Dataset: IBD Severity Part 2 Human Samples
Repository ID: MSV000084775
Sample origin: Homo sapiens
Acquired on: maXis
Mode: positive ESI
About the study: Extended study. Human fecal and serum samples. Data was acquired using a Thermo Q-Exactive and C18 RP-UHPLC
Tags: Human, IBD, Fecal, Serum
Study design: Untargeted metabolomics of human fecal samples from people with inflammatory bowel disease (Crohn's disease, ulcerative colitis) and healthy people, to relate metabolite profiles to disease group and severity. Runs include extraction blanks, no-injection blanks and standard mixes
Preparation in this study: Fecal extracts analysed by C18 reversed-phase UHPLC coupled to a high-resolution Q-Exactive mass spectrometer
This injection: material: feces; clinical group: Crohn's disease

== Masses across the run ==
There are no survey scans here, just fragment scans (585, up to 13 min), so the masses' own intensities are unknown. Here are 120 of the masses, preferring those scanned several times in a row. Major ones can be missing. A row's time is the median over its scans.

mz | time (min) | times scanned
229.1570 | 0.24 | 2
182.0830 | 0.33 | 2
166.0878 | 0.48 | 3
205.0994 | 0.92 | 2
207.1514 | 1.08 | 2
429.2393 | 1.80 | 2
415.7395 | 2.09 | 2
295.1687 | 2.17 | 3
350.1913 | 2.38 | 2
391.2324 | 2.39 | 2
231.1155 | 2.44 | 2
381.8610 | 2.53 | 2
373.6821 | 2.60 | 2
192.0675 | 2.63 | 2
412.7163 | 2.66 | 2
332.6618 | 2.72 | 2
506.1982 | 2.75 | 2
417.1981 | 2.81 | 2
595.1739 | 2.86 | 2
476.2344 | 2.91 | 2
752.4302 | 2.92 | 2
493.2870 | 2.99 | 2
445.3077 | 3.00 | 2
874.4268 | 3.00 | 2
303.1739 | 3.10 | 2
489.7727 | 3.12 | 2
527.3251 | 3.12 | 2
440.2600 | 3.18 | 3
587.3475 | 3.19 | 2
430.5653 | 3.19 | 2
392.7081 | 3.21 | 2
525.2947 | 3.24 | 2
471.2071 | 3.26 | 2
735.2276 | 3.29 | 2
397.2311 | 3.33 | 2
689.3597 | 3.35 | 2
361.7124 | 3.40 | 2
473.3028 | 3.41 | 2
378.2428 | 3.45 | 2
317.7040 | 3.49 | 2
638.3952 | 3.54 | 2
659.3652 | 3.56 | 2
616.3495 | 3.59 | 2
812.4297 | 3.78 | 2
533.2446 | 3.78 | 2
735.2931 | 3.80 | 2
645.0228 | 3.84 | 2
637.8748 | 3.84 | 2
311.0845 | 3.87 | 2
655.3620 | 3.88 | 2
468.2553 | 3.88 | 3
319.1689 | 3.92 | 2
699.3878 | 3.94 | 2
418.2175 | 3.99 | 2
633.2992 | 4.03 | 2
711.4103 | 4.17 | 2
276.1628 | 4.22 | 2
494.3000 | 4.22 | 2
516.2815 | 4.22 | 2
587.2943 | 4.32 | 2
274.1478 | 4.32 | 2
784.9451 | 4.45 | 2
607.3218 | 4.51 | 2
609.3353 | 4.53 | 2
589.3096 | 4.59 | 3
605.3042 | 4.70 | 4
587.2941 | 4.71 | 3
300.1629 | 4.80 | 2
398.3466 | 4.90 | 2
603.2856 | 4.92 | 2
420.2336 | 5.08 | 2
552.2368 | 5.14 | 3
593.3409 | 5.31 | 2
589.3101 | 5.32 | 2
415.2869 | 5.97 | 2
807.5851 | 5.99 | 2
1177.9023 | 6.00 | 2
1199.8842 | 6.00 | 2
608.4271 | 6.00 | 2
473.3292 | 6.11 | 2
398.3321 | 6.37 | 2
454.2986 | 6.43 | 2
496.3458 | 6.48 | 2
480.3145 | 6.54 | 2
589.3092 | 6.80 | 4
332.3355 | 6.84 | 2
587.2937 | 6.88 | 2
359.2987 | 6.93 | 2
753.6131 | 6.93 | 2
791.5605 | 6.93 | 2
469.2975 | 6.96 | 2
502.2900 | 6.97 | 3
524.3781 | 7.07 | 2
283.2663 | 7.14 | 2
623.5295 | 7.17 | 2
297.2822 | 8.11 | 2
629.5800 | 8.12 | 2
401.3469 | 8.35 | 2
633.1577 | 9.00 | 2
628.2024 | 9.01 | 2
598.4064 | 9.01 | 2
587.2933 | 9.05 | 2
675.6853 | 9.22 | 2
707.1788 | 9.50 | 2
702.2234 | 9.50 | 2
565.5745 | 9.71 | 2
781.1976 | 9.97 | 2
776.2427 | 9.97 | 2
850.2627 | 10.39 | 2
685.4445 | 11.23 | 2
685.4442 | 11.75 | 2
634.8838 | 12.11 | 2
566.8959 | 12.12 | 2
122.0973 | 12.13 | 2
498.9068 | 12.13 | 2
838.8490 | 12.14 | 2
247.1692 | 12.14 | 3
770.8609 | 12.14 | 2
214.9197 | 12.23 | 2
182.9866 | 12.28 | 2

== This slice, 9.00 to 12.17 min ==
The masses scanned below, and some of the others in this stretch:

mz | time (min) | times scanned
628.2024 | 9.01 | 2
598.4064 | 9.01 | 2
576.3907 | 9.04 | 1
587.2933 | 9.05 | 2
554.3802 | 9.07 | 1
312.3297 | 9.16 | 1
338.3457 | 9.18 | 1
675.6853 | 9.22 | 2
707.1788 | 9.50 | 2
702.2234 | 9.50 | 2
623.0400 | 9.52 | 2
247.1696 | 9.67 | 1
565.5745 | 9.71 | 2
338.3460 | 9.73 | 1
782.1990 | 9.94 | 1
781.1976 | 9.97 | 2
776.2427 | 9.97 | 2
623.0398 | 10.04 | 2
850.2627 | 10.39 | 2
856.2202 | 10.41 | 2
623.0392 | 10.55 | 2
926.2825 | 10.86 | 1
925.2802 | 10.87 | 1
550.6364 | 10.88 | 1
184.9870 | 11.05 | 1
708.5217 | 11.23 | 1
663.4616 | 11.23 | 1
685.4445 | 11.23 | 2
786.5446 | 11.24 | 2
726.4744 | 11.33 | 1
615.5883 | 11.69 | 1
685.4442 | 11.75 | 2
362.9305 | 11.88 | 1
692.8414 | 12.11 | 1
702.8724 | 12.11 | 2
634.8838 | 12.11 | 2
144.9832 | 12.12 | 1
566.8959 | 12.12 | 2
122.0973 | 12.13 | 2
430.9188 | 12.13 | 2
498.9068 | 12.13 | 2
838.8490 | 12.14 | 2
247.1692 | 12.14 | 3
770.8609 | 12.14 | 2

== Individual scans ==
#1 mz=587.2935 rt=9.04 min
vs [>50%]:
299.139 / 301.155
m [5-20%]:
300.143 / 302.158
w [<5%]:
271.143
Ion formula probably C33H39N4O6+. Likely class: Tetrapyrroles and derivatives.

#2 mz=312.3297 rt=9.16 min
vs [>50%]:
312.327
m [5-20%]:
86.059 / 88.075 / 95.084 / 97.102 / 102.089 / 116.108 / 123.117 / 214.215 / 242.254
Ion C20H42NO+, likely [M+H]+ of C20H41NO; structure open. A better scan would help confirm this.
Peaks: 86.059 C4H8NO+; 88.075 C4H10NO+; 95.084 C7H11+; 97.102 C7H13+; 102.089 C5H12NO+; 116.108 C6H14NO+; 123.117 C9H15+; 214.215 C13H28NO+ (loss of C7H14); 312.327 precursor
Candidates for C20H41NO [M+H]+, with the chance of each: Icosanamide, CCCCCCCCCCCCCCCCCCCC(N)=O 17%; amylamine-C15:0, CCCCCCCCCCCCCCC(=O)NCCCCC 3%; other 80%

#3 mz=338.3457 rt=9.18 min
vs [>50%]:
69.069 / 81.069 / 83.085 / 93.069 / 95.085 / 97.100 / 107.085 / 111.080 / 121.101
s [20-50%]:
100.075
Ion C22H44NO+, likely [M+H]+ of C22H43NO; structure open. A better scan would help confirm this.
Peaks: 69.069 C5H9+; 81.069 C6H9+; 83.085 C6H11+; 93.069 C7H9+; 95.085 C7H11+; 97.100 C7H13+; 100.075 C5H10NO+; 107.085 C8H11+; 111.080 C7H11O+; 121.101 C9H13+

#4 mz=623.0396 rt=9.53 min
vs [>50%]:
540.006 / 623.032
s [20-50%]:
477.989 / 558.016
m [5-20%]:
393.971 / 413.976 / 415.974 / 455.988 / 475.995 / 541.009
Likely inorganic or metal-containing ion. A better scan would help confirm this.

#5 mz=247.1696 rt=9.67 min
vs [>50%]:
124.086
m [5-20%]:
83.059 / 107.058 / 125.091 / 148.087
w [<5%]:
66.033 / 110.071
Ion formula probably C12H19N6+.
Peaks: 66.033 C4H4N+; 83.059 C4H7N2+; 107.058 C6H7N2+; 124.086 C6H10N3+; 148.087 C8H10N3+ (loss of C4H9N3)

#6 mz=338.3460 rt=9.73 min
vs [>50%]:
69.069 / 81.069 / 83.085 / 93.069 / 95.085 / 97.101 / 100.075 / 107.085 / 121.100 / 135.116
Ion C22H44NO+, likely [M+H]+ of C22H43NO; structure open. A better scan would help confirm this.
Peaks: 69.069 C5H9+; 81.069 C6H9+; 83.085 C6H11+; 93.069 C7H9+; 95.085 C7H11+; 97.101 C7H13+; 100.075 C5H10NO+; 107.085 C8H11+; 121.100 C9H13+; 135.116 C10H15+

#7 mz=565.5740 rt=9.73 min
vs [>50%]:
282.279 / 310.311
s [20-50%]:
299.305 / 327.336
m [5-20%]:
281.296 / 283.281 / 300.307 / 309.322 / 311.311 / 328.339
Likely N-[2-(hexadecanoylamino)ethyl]octadecanamide, CCCCCCCCCCCCCCCCCC(=O)NCCNC(=O)CCCCCCCCCCCCCCC or a close isomer (C36H72N2O2, [M+H]+). Likely class: Fatty Acyls.
Peaks: 281.296 C18H37N2+; 282.279 C18H36NO+; 299.305 C18H39N2O+; 309.322 C20H41N2+; 310.311 C20H40NO+; 327.336 C20H43N2O+

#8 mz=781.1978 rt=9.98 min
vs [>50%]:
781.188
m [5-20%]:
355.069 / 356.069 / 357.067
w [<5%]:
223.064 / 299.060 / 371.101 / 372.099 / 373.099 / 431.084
Likely siloxane background ion. A better scan would help confirm this.

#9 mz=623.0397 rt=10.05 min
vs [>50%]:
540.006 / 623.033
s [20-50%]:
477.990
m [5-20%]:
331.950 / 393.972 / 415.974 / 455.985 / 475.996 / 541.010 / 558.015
Likely inorganic or metal-containing ion. A better scan would help confirm this.

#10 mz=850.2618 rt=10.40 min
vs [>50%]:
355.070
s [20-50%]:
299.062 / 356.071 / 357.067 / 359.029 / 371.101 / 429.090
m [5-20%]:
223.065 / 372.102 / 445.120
Likely siloxane background ion.

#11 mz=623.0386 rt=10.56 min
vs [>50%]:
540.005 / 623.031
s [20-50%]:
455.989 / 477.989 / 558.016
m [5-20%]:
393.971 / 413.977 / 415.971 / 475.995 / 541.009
Likely inorganic or metal-containing ion. A better scan would help confirm this.

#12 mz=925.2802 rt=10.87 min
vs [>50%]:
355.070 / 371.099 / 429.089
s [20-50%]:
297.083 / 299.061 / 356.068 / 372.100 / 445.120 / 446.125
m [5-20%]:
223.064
Likely siloxane background ion.

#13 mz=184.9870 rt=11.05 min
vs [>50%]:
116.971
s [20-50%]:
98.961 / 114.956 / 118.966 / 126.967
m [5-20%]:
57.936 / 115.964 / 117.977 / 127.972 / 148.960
Likely inorganic or metal-containing ion.

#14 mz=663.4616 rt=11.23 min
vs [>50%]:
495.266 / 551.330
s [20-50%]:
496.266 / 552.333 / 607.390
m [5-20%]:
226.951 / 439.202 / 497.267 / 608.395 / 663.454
[M+H]+ of C42H63O4P, probably Tris(2,4-di-tert-butylphenyl)phosphate, CC(C)(C)c1ccc(OP(=O)(Oc2ccc(C(C)(C)C)cc2C(C)(C)C)Oc2ccc(C(C)(C)C)cc2C(C)(C)C)c(C(C)(C)C)c1. Likely class: Organic phosphoric acids and derivatives.
Peaks: 439.202 C26H32O4P+; 495.266 C30H40O4P+; 551.330 C34H48O4P+; 607.390 C38H56O4P+ (loss of C4H8); 663.454 precursor
Candidates for C42H63O4P [M+H]+, with the chance of each: Tris(2,4-di-tert-butylphenyl)phosphate, CC(C)(C)c1ccc(OP(=O)(Oc2ccc(C(C)(C)C)cc2C(C)(C)C)Oc2ccc(C(C)(C)C)cc2C(C)(C)C)c(C(C)(C)C)c1 83%; other 17%

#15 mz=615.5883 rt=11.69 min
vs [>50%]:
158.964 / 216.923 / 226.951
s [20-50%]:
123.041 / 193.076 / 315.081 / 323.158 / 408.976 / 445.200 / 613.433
Likely inorganic or metal-containing ion. A better scan would help confirm this.

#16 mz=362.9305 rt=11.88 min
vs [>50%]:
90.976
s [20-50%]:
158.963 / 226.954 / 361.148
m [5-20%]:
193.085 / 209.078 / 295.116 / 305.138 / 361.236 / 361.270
Likely inorganic or metal-containing ion.

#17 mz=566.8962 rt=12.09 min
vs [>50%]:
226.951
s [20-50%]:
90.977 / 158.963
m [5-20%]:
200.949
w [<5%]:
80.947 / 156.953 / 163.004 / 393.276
Likely inorganic or metal-containing ion.

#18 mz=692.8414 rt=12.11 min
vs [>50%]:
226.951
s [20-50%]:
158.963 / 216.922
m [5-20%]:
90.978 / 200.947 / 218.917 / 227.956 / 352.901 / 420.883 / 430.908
Likely inorganic or metal-containing ion.

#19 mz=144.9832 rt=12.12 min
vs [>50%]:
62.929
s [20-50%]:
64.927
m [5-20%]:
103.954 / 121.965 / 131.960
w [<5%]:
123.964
Likely inorganic or metal-containing ion.

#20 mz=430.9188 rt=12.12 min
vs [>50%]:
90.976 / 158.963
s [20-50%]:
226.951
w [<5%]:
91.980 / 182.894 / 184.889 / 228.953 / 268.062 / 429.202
Reads as salt cluster ion (C6H6O12Na7+).

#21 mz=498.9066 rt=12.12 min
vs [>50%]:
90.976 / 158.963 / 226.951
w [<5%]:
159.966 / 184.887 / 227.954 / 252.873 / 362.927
Reads as salt cluster ion (C7H3O10F6Na6+).

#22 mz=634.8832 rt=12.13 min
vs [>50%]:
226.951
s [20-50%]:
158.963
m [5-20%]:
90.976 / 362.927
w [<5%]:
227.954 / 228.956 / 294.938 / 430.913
Likely inorganic or metal-containing ion.

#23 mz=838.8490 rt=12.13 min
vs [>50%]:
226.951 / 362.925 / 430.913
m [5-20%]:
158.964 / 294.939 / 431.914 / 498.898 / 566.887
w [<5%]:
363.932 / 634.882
Reads as salt cluster ion (C12H8O20F6Na11+).

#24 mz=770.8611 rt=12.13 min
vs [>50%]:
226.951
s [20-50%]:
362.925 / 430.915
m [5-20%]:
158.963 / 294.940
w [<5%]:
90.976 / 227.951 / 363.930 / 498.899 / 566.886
Reads as salt cluster ion (C11H7O18F6Na10+). A better scan would help confirm this.

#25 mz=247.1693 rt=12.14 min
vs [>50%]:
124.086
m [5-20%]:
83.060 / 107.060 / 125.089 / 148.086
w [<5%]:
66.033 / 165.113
Ion formula probably C12H19N6+.
Peaks: 83.060 C4H7N2+; 107.060 C6H7N2+; 124.086 C6H10N3+; 148.086 C8H10N3+ (loss of C4H9N3)

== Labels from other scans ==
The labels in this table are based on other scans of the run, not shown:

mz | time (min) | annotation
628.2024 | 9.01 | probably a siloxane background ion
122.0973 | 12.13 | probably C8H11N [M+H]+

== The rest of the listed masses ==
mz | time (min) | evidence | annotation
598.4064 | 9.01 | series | likely an ethoxylated polymer, one of a series with steps of C2H4O
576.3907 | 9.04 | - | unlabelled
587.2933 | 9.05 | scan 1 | tentatively C33H39N4O6+
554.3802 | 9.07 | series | likely an ethoxylated polymer, one of a series with steps of C2H4O
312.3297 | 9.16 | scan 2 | probably C20H41NO [M+H]+
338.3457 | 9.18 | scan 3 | probably C22H43NO [M+H]+
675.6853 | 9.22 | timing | probably [2M+H]+ of the molecule that gives 338.3457 (C22H43NO)
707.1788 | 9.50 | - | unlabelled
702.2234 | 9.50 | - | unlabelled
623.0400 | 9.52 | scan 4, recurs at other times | probably an inorganic or metal-containing ion (perhaps background, or a peak's tail)
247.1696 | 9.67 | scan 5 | tentatively C12H19N6+
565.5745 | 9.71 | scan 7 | likely N-[2-(hexadecanoylamino)ethyl]octadecanamide or an isomer, C36H72N2O2 [M+H]+, usually a lab contaminant
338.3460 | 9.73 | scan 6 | probably C22H43NO [M+H]+
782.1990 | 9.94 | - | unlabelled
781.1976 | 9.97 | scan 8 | probably a siloxane background ion
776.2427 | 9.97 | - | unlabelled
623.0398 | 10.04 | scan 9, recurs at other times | probably an inorganic or metal-containing ion (perhaps background, or a peak's tail)
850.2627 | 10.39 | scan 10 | probably a siloxane background ion
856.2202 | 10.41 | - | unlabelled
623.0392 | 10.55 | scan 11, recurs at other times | probably an inorganic or metal-containing ion (perhaps background, or a peak's tail)
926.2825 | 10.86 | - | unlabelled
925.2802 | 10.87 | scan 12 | probably a siloxane background ion
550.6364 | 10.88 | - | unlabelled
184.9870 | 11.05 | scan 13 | probably an inorganic or metal-containing ion
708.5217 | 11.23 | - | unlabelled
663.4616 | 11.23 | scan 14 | likely Tris(2,4-di-tert-butylphenyl)phosphate, C42H63O4P [M+H]+, usually a lab contaminant
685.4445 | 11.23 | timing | probably [M+Na]+ of the molecule that gives 663.4616 (likely Tris(2,4-di-tert-butylphenyl)phosphate), usually a lab contaminant
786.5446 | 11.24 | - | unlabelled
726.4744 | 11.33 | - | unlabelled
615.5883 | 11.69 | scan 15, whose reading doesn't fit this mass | unlabelled
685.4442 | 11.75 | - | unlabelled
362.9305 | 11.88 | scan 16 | probably an inorganic or metal-containing ion
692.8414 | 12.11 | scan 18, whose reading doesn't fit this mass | unlabelled
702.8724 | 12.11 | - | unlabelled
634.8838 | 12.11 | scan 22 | probably an inorganic or metal-containing ion
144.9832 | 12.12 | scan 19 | probably an inorganic or metal-containing ion
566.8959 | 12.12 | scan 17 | probably an inorganic or metal-containing ion
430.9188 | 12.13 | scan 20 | probably a salt cluster ion
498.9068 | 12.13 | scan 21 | probably a salt cluster ion
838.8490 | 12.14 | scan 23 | probably a salt cluster ion
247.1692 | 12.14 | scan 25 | tentatively C12H19N6+
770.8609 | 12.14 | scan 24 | probably a salt cluster ion

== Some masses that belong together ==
- At 9.18 min, 2 masses probably come from one molecule, C22H43NO: 338.3457 [M+H]+ and 675.6853 [2M+H]+.
- At 11.23 min, 2 masses probably come from one molecule, likely Tris(2,4-di-tert-butylphenyl)phosphate (C42H63O4P), usually a lab contaminant: 663.4616 [M+H]+ and 685.4445 [M+Na]+.